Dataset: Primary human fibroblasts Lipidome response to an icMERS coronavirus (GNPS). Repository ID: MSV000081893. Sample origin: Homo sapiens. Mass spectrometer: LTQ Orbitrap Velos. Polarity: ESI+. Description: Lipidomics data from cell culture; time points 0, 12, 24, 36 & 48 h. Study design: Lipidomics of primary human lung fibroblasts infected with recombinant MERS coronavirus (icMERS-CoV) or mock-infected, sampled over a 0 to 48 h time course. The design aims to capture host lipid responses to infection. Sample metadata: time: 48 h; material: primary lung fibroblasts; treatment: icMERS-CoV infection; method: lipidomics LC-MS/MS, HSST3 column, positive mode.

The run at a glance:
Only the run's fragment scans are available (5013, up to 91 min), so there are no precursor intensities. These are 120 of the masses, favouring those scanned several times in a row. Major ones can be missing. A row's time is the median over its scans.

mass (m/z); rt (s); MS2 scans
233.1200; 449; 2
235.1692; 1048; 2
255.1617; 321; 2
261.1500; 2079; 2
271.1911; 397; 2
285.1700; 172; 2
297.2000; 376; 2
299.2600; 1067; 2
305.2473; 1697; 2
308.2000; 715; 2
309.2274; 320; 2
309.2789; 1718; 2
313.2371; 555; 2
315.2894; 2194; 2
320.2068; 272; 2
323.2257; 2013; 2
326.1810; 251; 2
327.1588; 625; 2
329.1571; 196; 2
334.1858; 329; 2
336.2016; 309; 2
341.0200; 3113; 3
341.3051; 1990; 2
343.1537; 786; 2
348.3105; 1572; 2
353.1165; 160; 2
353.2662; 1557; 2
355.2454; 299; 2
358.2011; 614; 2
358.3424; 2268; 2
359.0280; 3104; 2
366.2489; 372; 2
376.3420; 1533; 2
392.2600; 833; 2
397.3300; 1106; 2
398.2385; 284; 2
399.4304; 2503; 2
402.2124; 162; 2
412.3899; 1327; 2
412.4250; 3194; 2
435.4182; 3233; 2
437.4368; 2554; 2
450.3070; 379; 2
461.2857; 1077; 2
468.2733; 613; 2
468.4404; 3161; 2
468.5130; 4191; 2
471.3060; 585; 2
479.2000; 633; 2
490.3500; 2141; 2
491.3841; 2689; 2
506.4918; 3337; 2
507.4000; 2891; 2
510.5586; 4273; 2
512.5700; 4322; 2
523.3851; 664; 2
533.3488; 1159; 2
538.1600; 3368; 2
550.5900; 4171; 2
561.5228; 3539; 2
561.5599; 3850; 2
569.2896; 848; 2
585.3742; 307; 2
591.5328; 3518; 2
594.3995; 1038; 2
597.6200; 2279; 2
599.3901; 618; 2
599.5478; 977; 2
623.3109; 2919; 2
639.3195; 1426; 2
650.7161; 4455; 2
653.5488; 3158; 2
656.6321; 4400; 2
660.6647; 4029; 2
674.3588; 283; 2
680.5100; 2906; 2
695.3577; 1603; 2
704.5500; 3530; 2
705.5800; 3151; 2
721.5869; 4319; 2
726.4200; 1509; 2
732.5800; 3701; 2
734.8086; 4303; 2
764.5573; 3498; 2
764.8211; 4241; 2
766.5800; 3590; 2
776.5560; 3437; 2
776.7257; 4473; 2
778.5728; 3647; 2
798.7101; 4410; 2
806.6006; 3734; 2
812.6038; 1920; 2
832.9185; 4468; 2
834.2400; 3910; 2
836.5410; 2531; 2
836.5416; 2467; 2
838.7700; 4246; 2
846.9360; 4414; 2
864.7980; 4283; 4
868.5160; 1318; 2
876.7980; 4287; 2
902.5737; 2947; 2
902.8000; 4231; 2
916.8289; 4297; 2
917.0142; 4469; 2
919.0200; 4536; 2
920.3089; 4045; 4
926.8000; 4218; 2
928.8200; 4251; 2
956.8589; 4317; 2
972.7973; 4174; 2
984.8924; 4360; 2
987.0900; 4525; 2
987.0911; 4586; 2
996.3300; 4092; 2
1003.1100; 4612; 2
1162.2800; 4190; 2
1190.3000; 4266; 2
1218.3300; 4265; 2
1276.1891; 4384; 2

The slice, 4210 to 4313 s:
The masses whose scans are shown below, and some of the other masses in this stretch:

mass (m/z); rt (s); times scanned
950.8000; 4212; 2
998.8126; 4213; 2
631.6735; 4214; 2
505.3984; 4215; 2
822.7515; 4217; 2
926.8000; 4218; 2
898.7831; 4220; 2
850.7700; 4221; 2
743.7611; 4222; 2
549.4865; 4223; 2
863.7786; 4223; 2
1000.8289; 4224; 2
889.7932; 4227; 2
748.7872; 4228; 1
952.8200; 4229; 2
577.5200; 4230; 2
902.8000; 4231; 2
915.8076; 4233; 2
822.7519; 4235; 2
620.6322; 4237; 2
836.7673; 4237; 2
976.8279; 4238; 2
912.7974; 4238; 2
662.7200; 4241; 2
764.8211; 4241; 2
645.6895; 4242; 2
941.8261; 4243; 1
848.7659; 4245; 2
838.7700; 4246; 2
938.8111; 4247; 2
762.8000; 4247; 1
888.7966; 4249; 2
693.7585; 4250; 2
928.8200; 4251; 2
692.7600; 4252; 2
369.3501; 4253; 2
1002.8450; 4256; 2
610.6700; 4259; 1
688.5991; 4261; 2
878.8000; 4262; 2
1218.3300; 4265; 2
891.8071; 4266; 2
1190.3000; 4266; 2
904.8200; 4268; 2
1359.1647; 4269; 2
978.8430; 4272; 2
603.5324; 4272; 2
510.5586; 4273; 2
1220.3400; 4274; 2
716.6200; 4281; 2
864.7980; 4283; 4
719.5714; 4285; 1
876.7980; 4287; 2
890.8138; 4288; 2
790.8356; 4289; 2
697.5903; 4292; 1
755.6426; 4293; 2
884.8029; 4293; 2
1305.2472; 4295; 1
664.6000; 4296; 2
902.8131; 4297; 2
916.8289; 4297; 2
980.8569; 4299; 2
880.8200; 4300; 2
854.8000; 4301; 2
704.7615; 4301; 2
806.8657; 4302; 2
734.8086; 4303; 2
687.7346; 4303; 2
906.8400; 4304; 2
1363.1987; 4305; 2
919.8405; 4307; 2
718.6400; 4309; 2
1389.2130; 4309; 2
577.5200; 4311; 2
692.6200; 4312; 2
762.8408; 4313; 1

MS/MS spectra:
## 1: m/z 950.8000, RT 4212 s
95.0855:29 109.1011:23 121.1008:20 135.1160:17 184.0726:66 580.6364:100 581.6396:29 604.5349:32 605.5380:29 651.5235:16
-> By mass alone: 121.1008 C9H13+, 109.1011 C8H13+, 95.0855 C7H11+.

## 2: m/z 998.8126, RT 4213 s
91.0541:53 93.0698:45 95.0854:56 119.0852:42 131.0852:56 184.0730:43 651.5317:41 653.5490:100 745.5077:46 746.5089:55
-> Level 3: TG 62:11 | C65H104O6 | [M+NH4]+.
Fragment ions: m/z 91.0541 C7H7+; m/z 93.0698 C7H9+; m/z 95.0854 C7H11+; m/z 119.0852 C9H11+; m/z 131.0852 C10H11+; m/z 651.5317 C43H71O4+; m/z 653.5490 C43H73O4+

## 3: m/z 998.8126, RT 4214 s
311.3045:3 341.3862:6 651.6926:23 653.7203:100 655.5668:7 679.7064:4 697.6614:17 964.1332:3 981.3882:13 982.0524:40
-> Tentative composition C65H108NO6+.

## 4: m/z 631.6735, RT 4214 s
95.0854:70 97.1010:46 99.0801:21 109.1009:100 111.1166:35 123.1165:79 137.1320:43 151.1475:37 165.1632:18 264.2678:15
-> Tentative composition C44H87O+. Estimated probability 0.59.
Fragment ions: m/z 95.0854 C7H11+; m/z 97.1010 C7H13+; m/z 99.0801 C6H11O+; m/z 109.1009 C8H13+; m/z 111.1166 C8H15+; m/z 123.1165 C9H15+; m/z 137.1320 C10H17+; m/z 151.1475 C11H19+; m/z 165.1632 C12H21+

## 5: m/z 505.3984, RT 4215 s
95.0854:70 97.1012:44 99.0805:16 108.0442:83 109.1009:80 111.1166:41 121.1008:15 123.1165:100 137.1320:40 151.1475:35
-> By mass alone: 151.1475 C11H19+, 137.1320 C10H17+, 123.1165 C9H15+, 121.1008 C9H13+, 111.1166 C8H15+, 109.1009 C8H13+, 97.1012 C7H13+, 95.0854 C7H11+. Formula candidates: C30H53N2O4+ 0.24.

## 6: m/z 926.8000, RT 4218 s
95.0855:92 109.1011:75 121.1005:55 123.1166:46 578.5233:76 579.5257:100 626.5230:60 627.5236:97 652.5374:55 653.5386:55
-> By mass alone: 123.1166 C9H15+, 109.1011 C8H13+, 95.0855 C7H11+.

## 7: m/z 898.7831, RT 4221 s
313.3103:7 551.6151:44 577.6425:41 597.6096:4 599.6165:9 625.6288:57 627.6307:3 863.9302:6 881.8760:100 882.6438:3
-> Tentative composition C57H104NO6+. This scan alone may not settle the call.

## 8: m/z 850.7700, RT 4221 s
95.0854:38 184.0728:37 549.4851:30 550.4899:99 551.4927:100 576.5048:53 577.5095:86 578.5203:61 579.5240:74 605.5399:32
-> By mass alone: 95.0854 C7H11+.

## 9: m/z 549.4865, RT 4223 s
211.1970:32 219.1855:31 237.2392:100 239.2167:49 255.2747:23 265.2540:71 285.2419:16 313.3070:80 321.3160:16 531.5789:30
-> Tentative composition C35H65O4+.

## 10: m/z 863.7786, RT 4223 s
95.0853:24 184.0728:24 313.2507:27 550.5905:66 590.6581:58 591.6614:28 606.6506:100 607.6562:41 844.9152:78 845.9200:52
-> By mass alone: 95.0853 C7H11+.

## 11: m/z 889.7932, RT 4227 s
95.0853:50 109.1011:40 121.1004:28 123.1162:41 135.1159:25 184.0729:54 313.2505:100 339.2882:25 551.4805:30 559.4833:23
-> By mass alone: 109.1011 C8H13+, 95.0853 C7H11+.

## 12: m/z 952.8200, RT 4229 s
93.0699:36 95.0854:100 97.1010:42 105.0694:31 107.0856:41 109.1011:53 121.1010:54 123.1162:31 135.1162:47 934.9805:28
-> Tentative composition C61H108NO6+.

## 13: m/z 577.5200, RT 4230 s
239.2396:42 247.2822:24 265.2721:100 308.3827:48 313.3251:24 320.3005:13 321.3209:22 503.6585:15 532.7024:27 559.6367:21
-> Composition C37H69O4+; not identified further. This scan alone may not settle the call.

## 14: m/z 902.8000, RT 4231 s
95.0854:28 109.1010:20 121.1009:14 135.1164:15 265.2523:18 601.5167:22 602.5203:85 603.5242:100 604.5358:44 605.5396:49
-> By mass alone: 135.1164 C10H15+, 121.1009 C9H13+, 109.1010 C8H13+, 95.0854 C7H11+.

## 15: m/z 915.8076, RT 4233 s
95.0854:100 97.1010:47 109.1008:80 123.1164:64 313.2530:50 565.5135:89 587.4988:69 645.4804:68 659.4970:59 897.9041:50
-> By mass alone: 123.1164 C9H15+, 109.1008 C8H13+, 97.1010 C7H13+, 95.0854 C7H11+.

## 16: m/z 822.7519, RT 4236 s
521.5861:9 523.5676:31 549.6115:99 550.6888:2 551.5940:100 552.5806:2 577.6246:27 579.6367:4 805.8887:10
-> Tentative composition C51H100NO6+. This scan alone may not settle the call. Estimated probability 0.82.
Fragment ions: m/z 577.6246 C40H81O+

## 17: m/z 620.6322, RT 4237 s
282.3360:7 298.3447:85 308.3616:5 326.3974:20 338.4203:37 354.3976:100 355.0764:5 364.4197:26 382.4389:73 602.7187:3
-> Tentative composition C41H82NO2+.

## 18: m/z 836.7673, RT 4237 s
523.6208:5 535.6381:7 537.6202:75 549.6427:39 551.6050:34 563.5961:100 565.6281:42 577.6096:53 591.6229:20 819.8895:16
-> Composition C52H102NO6+; not identified further. Estimated probability 0.95. Class: Glycerolipids. This scan alone may not settle the call.
Fragment ions: m/z 565.6281 C39H81O+

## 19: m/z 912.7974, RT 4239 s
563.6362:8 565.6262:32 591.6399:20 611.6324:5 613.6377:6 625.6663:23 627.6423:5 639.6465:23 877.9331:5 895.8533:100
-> Tentative composition C58H106NO6+. Some main peaks are unassigned, so the spectrum may be mixed.

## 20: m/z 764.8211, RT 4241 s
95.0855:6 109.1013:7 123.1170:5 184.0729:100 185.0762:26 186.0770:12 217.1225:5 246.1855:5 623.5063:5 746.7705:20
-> By mass alone: 109.1013 C8H13+, 95.0855 C7H11+.

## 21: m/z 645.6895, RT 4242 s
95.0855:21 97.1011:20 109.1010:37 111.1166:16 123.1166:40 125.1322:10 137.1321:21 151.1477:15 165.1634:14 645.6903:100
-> Formula candidates: C45H89O+ 0.67. If right, neutral C45H88O, [M+H]+. Assuming C45H89O+: fragment formulas: 165.1634 C12H21+, 151.1477 C11H19+, 137.1321 C10H17+, 125.1322 C9H17+, 123.1166 C9H15+, 111.1166 C8H15+, 109.1010 C8H13+, 97.1011 C7H13+, 95.0855 C7H11+.

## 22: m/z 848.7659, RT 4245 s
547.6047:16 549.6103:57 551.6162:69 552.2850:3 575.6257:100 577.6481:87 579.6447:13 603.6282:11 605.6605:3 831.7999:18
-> Composition C53H102NO6+; not identified further. This scan alone may not settle the call. Estimated probability 0.98.
Fragment ions: m/z 551.6162 C38H79O+; m/z 579.6447 C40H83O+

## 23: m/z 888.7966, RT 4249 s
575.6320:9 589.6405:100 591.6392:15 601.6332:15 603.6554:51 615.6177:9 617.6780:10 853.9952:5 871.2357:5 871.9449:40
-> Tentative composition C56H106NO6+.

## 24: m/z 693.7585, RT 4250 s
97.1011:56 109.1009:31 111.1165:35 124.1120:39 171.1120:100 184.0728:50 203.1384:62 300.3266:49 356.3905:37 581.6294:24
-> By mass alone: 124.1120 C8H14N+, 111.1165 C8H15+, 109.1009 C8H13+, 97.1011 C7H13+.

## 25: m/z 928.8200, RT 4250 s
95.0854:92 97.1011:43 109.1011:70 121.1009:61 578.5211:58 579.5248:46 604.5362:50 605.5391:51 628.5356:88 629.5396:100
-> By mass alone: 121.1009 C9H13+, 109.1011 C8H13+, 97.1011 C7H13+, 95.0854 C7H11+.

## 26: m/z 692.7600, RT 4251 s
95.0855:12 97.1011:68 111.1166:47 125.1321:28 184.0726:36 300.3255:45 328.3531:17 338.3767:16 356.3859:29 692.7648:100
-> Reads as inorganic or metal-containing ion. This scan alone may not settle the call. Estimated probability 0.77.

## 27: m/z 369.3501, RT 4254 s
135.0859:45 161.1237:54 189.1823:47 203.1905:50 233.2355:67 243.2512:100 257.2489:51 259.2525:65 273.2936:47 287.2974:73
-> Composition C27H45+; not identified further. This scan alone may not settle the call. Some main peaks are unassigned, so the spectrum may be mixed.

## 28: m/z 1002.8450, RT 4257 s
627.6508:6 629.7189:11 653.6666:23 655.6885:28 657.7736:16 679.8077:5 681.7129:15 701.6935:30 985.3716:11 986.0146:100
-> Tentative composition C65H112NO6+.

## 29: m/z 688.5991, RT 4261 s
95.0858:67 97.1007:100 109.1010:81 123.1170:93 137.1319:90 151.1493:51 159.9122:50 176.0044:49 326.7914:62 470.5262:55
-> Tentative composition C47H78NO2+. This scan alone may not settle the call.

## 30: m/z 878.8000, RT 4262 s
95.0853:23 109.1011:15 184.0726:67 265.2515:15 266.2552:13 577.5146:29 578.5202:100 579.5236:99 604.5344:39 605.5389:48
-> By mass alone: 109.1011 C8H13+, 95.0853 C7H11+.

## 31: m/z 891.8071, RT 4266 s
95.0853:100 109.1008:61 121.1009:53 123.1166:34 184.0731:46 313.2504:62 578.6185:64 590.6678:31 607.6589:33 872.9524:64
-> By mass alone: 123.1166 C9H15+, 121.1009 C9H13+, 109.1008 C8H13+, 95.0853 C7H11+.

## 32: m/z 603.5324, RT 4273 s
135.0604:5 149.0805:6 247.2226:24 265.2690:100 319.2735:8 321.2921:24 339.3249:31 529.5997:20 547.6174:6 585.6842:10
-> Composition C39H71O4+; not identified further. This scan alone may not settle the call.

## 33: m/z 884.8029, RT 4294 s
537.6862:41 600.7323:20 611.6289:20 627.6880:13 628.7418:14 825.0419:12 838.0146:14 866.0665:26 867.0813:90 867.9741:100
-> Tentative composition C57H106NO5+. This scan alone may not settle the call.

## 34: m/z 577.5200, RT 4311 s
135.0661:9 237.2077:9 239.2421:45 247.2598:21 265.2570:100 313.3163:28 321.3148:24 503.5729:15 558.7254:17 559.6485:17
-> Composition C37H69O4+; not identified further. This scan alone may not settle the call.

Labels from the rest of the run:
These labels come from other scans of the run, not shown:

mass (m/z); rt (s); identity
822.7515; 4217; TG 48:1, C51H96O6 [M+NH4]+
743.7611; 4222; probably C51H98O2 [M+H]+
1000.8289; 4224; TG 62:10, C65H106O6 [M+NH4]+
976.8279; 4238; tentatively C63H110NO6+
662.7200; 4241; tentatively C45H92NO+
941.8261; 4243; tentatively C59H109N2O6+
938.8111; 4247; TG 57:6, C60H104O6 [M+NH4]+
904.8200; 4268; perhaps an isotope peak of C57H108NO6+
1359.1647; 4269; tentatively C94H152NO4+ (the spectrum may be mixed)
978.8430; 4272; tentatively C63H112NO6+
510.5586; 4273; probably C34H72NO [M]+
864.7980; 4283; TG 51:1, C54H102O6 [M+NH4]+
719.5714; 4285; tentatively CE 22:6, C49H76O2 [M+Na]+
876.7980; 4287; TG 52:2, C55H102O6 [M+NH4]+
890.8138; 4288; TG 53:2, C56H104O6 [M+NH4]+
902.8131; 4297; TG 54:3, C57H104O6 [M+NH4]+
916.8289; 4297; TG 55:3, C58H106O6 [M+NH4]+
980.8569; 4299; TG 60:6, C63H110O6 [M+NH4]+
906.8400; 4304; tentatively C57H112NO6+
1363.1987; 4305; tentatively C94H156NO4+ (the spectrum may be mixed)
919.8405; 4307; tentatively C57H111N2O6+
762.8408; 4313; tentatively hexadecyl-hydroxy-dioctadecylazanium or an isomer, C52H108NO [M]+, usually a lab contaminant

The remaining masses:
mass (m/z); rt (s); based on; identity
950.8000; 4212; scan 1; not assigned
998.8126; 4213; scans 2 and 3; TG 62:11, C65H104O6 [M+NH4]+
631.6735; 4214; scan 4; tentatively C44H87O+
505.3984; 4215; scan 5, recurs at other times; not assigned (perhaps background, or a peak's tail)
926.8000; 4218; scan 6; not assigned
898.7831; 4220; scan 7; tentatively C57H104NO6+
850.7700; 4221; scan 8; not assigned
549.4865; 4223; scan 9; tentatively C35H65O4+
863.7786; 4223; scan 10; not assigned
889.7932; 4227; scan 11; not assigned
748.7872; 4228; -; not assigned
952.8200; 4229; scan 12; perhaps an isotope peak of C61H108NO6+
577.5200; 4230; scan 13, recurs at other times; probably C37H69O4+ (perhaps background, or a peak's tail)
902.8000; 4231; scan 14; not assigned
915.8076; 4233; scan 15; not assigned
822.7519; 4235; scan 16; tentatively C51H100NO6+
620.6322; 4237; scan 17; tentatively C41H82NO2+
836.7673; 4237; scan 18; probably C52H102NO6+
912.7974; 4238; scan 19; tentatively C58H106NO6+ (the spectrum may be mixed)
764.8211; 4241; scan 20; not assigned
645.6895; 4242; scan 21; not assigned
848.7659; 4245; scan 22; probably C53H102NO6+
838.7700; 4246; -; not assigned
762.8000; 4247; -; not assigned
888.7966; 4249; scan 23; tentatively C56H106NO6+
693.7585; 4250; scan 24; not assigned
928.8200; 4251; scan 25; not assigned
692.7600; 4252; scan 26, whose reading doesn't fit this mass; not assigned
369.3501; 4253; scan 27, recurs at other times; probably C27H45+ (the spectrum may be mixed) (perhaps background, or a peak's tail)
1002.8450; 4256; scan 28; tentatively C65H112NO6+
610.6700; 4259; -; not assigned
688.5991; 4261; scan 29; tentatively C47H78NO2+
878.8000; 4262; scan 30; not assigned
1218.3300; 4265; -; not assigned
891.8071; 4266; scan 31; not assigned
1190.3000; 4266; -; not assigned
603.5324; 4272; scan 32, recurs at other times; probably C39H71O4+ (perhaps background, or a peak's tail)
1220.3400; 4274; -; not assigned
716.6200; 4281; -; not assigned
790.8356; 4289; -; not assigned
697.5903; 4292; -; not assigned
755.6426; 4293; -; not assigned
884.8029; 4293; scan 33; tentatively C57H106NO5+
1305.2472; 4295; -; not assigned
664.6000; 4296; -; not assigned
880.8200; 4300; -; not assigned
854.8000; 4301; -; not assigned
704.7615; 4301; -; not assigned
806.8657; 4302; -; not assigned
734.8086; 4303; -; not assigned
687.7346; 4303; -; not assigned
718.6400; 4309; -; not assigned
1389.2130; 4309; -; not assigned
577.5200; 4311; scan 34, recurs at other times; probably C37H69O4+ (perhaps background, or a peak's tail)
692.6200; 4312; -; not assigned